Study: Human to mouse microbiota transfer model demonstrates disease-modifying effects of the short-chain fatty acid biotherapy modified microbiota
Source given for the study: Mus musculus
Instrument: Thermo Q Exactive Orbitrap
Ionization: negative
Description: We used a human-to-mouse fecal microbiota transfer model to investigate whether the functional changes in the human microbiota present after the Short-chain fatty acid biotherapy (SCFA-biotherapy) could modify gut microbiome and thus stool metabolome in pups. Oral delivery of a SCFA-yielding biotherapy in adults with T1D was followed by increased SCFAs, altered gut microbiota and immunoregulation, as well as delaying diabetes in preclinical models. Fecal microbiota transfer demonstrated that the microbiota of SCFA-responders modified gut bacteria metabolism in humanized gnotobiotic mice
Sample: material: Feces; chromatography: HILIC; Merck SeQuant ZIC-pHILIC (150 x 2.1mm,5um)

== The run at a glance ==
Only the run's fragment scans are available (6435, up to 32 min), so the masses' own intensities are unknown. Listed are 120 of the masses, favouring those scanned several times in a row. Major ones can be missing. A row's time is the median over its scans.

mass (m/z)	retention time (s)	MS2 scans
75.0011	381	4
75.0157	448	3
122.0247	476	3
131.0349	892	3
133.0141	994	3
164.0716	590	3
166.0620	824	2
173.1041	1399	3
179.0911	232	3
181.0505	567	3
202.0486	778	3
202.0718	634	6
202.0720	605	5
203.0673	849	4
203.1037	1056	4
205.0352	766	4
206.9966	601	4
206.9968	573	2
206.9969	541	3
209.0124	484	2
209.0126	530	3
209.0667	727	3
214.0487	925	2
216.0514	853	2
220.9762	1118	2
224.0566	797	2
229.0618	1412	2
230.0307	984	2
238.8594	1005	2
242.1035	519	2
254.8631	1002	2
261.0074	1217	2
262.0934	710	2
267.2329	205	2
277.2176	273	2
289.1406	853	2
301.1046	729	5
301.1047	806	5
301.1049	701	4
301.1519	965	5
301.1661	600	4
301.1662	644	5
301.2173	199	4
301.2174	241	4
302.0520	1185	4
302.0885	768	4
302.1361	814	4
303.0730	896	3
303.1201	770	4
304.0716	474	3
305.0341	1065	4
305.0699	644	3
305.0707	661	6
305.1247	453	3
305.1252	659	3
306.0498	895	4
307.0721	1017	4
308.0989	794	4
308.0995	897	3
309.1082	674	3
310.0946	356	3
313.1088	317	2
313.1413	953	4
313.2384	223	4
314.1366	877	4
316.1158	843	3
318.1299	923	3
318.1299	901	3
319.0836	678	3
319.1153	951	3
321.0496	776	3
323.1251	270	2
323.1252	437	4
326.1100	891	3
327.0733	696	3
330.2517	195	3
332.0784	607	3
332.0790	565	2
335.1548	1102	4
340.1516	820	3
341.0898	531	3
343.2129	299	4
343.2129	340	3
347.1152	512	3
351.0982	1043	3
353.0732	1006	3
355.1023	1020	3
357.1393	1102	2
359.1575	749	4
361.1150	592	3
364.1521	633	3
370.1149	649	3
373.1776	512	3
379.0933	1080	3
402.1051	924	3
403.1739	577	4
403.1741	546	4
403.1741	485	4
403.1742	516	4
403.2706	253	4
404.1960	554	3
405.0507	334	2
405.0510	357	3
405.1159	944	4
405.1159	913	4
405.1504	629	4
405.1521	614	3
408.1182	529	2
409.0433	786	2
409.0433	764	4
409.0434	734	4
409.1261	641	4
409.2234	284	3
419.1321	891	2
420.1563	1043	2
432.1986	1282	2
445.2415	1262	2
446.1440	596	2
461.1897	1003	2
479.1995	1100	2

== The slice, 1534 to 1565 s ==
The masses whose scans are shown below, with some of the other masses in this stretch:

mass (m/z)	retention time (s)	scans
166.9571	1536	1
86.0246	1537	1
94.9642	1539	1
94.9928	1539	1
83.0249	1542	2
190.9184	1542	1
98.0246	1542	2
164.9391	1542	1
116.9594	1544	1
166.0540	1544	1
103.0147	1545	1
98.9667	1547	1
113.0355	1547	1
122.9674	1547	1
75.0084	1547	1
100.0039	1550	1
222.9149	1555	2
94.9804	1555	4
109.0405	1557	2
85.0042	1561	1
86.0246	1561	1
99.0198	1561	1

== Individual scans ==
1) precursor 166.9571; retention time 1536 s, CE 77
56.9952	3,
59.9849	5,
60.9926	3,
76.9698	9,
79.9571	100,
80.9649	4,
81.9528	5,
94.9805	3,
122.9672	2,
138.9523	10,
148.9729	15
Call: Reads as inorganic or metal-containing ion.

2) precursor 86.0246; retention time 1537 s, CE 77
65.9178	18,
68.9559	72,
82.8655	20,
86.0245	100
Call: Best ion formula, uncertain: C3H4NO2-.

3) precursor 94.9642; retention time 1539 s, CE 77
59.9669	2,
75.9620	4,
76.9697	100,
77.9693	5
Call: Reads as inorganic or metal-containing ion. The spectrum may be mixed.

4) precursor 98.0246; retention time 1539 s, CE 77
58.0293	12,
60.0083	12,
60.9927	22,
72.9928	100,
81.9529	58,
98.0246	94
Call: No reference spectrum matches. No confident formula. By mass alone: 58.0293 C2H4NO-.

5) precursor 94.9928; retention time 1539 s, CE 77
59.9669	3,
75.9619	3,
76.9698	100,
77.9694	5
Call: Reads as inorganic or metal-containing ion. The spectrum may be mixed.

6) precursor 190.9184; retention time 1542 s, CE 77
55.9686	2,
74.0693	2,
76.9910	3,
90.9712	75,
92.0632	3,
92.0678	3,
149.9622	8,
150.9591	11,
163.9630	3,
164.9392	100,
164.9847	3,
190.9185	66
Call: Reads as inorganic or metal-containing ion.

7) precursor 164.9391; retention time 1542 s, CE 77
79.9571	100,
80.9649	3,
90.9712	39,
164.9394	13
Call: Reads as inorganic or metal-containing ion.

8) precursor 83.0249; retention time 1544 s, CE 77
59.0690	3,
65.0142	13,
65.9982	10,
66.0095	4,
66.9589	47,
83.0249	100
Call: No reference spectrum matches. No confident formula. Precursor loses NH3 to 65.9982, H2O to 65.0142.

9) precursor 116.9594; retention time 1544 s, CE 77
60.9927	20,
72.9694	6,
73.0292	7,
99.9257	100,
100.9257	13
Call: Reads as inorganic or metal-containing ion. The spectrum may be mixed.

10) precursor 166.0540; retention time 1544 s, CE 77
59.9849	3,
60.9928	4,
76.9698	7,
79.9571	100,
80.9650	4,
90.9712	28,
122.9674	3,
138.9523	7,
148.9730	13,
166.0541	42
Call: Likely formula C5H13NO3S ([M-H]-, ion C5H12NO3S-). Likely class: Organic sulfonic acids and derivatives.
Assigned peaks:
76.9698 CHO2S- (C4H11NO lost)
166.0541 C5H12NO3S- precursor
Possible structures for C5H13NO3S [M-H]- (probability):
0.11 2-(propylamino)ethanesulfonic acid, CCCNCCS(=O)(=O)O
0.04 2-(propan-2-ylamino)ethanesulfonic acid, CC(C)NCCS(=O)(=O)O
0.85 none of these

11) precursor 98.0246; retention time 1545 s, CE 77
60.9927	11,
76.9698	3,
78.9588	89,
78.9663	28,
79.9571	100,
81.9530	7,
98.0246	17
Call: Best ion formula, uncertain: C4H4NO2-.

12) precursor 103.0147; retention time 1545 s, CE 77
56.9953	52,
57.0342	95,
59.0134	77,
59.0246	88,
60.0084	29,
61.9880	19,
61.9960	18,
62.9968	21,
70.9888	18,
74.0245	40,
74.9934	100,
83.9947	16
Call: Ion formula C2H3N2O3-; adduct and structure open. Some main peaks are unassigned, so the spectrum may be mixed. The spectrum may be mixed.

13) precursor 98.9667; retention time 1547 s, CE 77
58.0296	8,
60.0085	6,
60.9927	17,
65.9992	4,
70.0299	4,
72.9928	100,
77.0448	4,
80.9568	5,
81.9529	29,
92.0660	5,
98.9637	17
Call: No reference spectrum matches. No confident formula. The spectrum may be mixed.

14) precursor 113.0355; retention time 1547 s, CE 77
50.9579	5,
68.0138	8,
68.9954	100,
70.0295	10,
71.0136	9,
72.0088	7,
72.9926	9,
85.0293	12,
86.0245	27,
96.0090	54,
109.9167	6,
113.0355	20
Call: Likely formula C4H6N2O2 ([M-H]-, ion C4H5N2O2-).

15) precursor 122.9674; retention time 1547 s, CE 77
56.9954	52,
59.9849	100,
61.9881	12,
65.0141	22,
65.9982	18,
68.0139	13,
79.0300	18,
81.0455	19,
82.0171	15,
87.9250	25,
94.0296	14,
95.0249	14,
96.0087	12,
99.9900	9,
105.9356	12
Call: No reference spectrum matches. No confident formula.

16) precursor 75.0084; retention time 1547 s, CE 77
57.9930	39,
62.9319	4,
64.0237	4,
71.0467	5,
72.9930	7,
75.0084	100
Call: Best ion formula, uncertain: C2H3O3-. The spectrum may be mixed.

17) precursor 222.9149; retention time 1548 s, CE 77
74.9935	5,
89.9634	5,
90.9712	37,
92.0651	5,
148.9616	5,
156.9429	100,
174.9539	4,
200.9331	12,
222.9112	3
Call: Reads as inorganic or metal-containing ion.

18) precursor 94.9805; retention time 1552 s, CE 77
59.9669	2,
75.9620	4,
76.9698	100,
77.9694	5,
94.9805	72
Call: Reads as inorganic or metal-containing ion. A better scan would help confirm this.

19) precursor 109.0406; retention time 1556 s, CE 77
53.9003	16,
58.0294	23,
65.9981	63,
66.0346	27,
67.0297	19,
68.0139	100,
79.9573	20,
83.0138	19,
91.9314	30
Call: Likely formula C5H6N2O ([M-H]-, ion C5H5N2O-).
Assigned peaks:
65.9981 C3NO- (C2H5N lost)
66.0346 C4H4N- (HNCO lost)
67.0297 C3H3N2- (C2H2O lost)
68.0139 C3H2NO- (C2H3N lost)
Possible structures for C5H6N2O [M-H]- (probability):
0.05 2-methyl-1H-pyrimidin-6-one, Cc1nccc(=O)[nH]1
0.05 2-amino-1H-pyridin-4-one, Nc1cc(=O)cc[nH]1
0.90 none of these

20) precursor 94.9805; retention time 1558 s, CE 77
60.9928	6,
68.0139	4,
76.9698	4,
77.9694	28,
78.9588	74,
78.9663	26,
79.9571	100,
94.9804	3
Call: Reads as inorganic or metal-containing ion.

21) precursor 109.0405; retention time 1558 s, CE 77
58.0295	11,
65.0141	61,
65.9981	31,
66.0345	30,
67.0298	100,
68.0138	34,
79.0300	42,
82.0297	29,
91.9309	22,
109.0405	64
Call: Likely formula C5H6N2O ([M-H]-, ion C5H5N2O-).
Assigned peaks:
65.0141 C3HN2- (C2H4O lost)
65.9981 C3NO- (C2H5N lost)
66.0345 C4H4N- (HNCO lost)
67.0298 C3H3N2- (C2H2O lost)
68.0138 C3H2NO- (C2H3N lost)
79.0300 C4H3N2- (CH2O lost)
82.0297 C4H4NO- (HCN lost)
109.0405 C5H5N2O- precursor
Possible structures for C5H6N2O [M-H]- (probability):
0.43 N-[(Z)-2-cyanoethenyl]acetamide, CC(=O)NC=CC#N
0.08 N-(1-cyanoethenyl)acetamide, C=C(C#N)NC(C)=O
0.04 1-acetylaziridine-2-carbonitrile, CC(=O)N1CC1C#N
0.03 2-(2,5-dihydro-1,2-oxazol-3-yl)acetonitrile, N#CCC1=CCON1
0.42 none of these

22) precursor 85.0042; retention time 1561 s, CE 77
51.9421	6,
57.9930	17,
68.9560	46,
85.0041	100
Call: Best ion formula, uncertain: C2HN2O2-. The spectrum may be mixed.

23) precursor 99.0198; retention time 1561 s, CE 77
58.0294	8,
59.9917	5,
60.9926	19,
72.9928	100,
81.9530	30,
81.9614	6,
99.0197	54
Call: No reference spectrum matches. No confident formula. The spectrum may be mixed.

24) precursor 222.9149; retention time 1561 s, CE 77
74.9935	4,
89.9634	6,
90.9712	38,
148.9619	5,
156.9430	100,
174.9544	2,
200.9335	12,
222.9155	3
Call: Reads as inorganic or metal-containing ion.

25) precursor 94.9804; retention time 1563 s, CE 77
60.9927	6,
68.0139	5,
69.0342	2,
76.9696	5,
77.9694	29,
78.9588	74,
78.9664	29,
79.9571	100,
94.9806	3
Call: Reads as inorganic or metal-containing ion.

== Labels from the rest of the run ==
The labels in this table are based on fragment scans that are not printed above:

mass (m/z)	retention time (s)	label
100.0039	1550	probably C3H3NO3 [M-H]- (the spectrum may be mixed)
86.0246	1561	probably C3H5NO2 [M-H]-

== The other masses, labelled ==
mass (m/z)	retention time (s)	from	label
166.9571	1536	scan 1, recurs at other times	probably an inorganic or metal-containing ion (perhaps background, or a peak's tail)
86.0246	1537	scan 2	tentatively C3H4NO2-
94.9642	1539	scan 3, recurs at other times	probably an inorganic or metal-containing ion (perhaps background, or a peak's tail)
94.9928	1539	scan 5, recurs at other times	probably an inorganic or metal-containing ion (perhaps background, or a peak's tail)
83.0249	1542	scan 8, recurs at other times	unknown (perhaps background, or a peak's tail)
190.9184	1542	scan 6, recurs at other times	probably an inorganic or metal-containing ion (perhaps background, or a peak's tail)
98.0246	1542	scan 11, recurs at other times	tentatively C4H4NO2- (perhaps background, or a peak's tail)
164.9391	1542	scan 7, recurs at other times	probably an inorganic or metal-containing ion (perhaps background, or a peak's tail)
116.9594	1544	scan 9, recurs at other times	probably an inorganic or metal-containing ion (perhaps background, or a peak's tail)
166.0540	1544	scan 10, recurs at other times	probably C5H13NO3S [M-H]- (perhaps background, or a peak's tail)
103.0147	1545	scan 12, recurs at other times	probably C2H3N2O3- (the spectrum may be mixed) (perhaps background, or a peak's tail)
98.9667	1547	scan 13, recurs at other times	unknown (perhaps background, or a peak's tail)
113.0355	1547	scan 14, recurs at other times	probably C4H6N2O2 [M-H]- (perhaps background, or a peak's tail)
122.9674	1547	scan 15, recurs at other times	unknown (perhaps background, or a peak's tail)
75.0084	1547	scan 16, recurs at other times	tentatively C2H3O3- (the spectrum may be mixed) (perhaps background, or a peak's tail)
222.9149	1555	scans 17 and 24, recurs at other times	probably an inorganic or metal-containing ion (perhaps background, or a peak's tail)
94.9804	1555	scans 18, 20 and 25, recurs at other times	probably an inorganic or metal-containing ion (perhaps background, or a peak's tail)
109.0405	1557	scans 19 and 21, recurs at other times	probably C5H6N2O [M-H]- (perhaps background, or a peak's tail)
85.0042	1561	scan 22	tentatively C2HN2O2- (the spectrum may be mixed)
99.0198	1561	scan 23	unknown